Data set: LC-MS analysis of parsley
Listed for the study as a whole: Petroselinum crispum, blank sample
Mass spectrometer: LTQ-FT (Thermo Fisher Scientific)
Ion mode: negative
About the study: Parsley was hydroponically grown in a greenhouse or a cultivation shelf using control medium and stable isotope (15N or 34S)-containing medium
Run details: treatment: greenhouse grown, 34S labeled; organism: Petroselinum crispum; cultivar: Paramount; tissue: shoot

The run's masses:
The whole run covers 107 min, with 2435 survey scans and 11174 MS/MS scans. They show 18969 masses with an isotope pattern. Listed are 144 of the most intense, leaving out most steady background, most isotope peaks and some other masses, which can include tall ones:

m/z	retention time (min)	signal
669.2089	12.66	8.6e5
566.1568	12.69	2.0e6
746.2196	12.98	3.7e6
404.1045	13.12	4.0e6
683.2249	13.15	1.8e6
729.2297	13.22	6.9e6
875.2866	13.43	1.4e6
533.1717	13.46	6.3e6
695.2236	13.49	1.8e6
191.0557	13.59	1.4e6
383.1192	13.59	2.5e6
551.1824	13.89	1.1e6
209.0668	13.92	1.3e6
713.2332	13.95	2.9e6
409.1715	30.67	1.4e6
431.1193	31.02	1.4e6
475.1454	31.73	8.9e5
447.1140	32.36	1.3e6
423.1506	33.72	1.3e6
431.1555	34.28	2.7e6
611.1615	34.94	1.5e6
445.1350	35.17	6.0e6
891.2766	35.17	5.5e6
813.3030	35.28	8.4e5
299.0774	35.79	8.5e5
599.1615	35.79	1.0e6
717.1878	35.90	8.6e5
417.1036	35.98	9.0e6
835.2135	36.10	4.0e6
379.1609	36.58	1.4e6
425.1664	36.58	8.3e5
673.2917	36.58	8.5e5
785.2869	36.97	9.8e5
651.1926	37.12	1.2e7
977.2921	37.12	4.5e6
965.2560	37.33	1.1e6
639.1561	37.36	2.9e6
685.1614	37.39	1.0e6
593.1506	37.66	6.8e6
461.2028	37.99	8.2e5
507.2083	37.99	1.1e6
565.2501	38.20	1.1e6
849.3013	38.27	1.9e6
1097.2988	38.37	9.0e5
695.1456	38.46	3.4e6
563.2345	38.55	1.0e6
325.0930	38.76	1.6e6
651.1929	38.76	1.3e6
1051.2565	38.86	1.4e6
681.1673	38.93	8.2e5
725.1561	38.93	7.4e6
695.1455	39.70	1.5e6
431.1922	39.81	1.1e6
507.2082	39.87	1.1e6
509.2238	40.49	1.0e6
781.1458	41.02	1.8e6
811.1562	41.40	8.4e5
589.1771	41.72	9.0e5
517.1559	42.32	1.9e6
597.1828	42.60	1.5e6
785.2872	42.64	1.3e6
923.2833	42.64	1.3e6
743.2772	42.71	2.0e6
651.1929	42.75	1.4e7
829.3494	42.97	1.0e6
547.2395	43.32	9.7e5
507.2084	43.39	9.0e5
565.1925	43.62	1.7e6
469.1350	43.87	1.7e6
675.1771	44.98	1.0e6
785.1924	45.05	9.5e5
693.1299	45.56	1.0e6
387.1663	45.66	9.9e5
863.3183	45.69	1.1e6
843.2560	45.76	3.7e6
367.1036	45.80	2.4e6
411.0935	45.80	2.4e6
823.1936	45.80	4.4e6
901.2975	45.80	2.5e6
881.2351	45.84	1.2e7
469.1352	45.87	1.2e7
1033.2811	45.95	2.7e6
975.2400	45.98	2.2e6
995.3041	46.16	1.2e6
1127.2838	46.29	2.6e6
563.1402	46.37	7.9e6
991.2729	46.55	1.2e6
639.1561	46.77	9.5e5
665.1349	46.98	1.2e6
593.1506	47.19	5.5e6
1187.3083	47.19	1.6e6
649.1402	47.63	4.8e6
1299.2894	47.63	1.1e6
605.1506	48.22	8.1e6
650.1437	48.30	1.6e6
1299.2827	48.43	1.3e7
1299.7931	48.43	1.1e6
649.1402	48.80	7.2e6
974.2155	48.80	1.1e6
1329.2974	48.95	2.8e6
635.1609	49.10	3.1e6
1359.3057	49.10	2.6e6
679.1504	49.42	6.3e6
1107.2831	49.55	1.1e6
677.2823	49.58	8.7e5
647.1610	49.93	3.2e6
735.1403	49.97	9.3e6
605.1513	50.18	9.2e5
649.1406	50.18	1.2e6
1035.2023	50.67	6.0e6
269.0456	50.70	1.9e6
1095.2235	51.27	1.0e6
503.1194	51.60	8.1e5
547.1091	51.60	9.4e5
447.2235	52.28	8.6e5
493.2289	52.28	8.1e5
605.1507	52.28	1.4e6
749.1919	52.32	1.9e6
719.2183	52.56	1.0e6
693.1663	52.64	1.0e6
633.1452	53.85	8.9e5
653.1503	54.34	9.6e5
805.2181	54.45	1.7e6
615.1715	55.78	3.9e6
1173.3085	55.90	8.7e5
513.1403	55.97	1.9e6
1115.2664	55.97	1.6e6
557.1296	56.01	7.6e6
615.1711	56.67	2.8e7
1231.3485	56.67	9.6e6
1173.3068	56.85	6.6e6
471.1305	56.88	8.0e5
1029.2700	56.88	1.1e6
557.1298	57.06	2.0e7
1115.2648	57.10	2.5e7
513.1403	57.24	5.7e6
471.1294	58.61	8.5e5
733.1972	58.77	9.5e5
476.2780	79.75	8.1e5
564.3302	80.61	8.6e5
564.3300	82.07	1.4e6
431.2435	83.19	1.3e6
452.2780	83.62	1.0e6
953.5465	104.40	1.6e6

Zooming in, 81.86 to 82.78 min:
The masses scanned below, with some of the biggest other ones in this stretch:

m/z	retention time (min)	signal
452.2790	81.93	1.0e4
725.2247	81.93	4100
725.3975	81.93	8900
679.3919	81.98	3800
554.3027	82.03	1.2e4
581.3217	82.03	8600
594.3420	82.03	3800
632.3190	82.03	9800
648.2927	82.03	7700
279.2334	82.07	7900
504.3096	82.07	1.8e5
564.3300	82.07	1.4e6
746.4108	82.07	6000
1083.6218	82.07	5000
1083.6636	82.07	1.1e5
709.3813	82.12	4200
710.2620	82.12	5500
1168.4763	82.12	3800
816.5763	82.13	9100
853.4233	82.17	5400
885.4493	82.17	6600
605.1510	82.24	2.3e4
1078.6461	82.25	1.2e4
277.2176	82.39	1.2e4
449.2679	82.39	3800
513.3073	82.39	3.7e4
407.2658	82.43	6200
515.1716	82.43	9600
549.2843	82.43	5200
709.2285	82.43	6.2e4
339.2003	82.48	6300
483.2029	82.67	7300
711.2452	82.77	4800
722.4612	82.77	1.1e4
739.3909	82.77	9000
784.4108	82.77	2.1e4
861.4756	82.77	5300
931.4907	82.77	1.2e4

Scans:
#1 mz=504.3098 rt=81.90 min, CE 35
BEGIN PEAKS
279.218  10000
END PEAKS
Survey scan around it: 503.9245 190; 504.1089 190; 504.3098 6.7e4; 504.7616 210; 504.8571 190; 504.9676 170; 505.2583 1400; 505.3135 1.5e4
Tentative composition C25H47NO7P-. This ion alone may not settle the call.

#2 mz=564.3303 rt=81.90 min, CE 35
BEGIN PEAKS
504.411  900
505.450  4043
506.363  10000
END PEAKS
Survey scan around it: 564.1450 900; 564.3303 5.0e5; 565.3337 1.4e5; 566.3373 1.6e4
Tentative composition C27H51NO9P-. This ion alone may not settle the call. Much of the strong signal is not assigned to this ion.

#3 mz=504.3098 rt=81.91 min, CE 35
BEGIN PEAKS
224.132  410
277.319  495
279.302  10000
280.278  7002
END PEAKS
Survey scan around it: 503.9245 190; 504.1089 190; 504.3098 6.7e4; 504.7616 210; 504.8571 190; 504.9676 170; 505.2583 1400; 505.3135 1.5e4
Tentative composition C25H47NO7P-. This ion alone may not settle the call.

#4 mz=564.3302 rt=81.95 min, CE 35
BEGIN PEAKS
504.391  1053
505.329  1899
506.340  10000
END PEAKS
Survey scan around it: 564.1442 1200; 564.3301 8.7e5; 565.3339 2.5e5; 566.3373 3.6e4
Ion C27H51NO9P-, likely [M+HCOO]- of C26H50NO7P; structure open. Class: Glycerophospholipids. A better scan would help confirm this.
Fragment ions: m/z 505.329 C26H50O7P- (CHNO2 lost)

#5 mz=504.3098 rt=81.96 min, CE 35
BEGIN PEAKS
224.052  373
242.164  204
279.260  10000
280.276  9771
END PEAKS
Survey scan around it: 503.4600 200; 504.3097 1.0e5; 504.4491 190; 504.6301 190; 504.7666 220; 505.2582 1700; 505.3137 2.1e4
Composition C25H47NO7P-; not identified further. This ion alone may not settle the call.

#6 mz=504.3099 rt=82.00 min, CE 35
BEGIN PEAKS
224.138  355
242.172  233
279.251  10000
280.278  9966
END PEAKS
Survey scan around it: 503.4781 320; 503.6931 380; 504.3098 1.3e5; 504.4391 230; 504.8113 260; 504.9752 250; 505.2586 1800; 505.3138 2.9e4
Composition C25H47NO7P-; not identified further. This ion alone may not settle the call.

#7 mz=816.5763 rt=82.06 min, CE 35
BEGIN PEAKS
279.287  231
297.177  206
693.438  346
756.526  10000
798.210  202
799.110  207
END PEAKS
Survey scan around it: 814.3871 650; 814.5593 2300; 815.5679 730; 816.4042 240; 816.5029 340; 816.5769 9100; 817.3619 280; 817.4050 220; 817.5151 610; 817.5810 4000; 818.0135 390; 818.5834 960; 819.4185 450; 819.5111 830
Tentative composition C44H83NO10P-.

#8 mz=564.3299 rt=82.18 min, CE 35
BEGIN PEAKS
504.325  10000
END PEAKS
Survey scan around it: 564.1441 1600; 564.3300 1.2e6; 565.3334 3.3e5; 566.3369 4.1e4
Tentative composition C27H51NO9P-. This ion alone may not settle the call.

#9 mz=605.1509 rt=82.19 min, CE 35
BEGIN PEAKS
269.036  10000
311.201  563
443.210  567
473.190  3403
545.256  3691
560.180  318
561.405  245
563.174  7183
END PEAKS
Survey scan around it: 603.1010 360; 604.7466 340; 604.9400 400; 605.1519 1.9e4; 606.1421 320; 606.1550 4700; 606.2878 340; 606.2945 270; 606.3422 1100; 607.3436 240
Composition C28H29O15-; not identified further. A better scan would help confirm this. Much of the strong signal is not assigned to this ion.

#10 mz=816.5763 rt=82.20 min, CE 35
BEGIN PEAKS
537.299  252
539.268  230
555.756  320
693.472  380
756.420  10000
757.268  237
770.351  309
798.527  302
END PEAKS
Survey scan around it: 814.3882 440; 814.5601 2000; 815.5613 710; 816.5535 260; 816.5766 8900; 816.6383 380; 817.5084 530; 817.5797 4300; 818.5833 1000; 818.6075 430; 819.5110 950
Composition C44H83NO10P-; not identified further. Much of the strong signal is not assigned to this ion.

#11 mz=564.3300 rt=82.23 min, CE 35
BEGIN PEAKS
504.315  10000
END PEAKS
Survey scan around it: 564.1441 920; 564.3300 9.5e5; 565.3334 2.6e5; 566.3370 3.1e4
Tentative composition C27H51NO9P-. This ion alone may not settle the call.

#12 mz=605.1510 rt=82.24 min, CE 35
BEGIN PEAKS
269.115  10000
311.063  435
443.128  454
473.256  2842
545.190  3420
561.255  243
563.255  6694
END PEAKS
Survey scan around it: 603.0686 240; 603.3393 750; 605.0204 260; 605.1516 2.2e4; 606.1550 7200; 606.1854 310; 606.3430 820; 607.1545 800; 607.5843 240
Composition C28H29O15-; not identified further. A better scan would help confirm this. Much of the strong signal is not assigned to this ion.

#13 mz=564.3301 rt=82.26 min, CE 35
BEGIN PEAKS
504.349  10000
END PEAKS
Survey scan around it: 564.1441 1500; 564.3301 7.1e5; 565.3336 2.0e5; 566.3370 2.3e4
Tentative composition C27H51NO9P-. This ion alone may not settle the call.

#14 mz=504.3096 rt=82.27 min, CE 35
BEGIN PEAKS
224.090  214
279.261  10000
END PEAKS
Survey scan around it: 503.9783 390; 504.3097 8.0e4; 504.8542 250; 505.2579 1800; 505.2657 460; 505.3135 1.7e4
Tentative composition C25H47NO7P-. A better scan would help confirm this.

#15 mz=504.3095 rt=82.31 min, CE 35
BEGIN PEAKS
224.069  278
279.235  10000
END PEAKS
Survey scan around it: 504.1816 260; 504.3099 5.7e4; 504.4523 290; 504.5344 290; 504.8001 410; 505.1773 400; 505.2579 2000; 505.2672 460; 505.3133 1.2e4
Tentative composition C25H47NO7P-. A better scan would help confirm this.

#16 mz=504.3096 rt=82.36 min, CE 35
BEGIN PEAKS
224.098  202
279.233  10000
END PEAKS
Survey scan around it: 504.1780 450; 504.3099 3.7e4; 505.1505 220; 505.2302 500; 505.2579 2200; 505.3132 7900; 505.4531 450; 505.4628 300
Tentative composition C25H47NO7P-. A better scan would help confirm this.
Fragment ions: m/z 279.233 C18H31O2-
Chance of each structure for C25H48NO7P [M-H]-: CCCCCC=CCC=CCCCCCCCC(=O)OC(CO)COP(=O)(O)OCCN(C)C: 11%; none of these: 89%

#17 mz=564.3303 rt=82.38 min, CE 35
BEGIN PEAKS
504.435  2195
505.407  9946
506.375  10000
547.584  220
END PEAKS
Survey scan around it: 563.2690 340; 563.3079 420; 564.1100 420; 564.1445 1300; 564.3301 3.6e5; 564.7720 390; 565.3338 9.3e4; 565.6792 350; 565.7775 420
Tentative composition C27H51NO9P-. This ion alone may not settle the call. Much of the strong signal is not assigned to this ion.

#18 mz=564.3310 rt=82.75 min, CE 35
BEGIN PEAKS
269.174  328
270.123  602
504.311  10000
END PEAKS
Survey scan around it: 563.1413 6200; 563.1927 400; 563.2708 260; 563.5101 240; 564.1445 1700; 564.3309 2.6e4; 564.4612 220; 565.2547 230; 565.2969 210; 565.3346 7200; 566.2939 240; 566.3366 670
Tentative composition C27H51NO9P-.
Fragment ions: m/z 504.311 C25H47NO7P- (C2H4O2 lost)

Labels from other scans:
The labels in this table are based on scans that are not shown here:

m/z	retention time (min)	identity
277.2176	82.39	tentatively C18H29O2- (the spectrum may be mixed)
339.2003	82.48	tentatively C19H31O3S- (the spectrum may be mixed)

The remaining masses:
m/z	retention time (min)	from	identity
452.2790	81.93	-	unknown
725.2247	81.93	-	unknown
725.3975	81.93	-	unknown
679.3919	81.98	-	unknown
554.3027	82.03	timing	probably [M+Cl]- of the molecule that gives 564.3300 (C26H50NO7P)
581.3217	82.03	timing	probably [M+NO3]- of the molecule that gives 564.3300 (C26H50NO7P)
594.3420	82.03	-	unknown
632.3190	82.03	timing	probably [M+HCOO+HCOONa]- of the molecule that gives 564.3300 (C26H50NO7P)
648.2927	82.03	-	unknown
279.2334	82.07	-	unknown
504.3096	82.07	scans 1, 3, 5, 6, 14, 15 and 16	tentatively C25H47NO7P-
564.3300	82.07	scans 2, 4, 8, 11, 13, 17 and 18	probably C26H50NO7P [M+HCOO]-
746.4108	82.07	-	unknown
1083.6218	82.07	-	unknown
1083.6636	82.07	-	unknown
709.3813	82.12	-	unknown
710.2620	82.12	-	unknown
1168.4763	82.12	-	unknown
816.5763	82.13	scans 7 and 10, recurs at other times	tentatively C44H83NO10P- (perhaps background, or a peak's tail)
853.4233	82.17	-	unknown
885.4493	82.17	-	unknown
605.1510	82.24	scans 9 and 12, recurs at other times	probably C28H29O15- (the spectrum may be mixed) (perhaps background, or a peak's tail)
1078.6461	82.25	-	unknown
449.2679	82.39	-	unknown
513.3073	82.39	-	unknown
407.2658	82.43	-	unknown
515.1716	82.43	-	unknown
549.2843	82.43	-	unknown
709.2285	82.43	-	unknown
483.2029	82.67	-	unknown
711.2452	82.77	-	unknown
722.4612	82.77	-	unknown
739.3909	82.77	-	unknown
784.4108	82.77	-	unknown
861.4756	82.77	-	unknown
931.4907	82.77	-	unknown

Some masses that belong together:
- At 82.07 min, 4 masses probably come from one molecule, C26H50NO7P: 564.3300 [M+HCOO]-, 554.3027 [M+Cl]-, 581.3217 [M+NO3]- and 632.3190 [M+HCOO+HCOONa]-.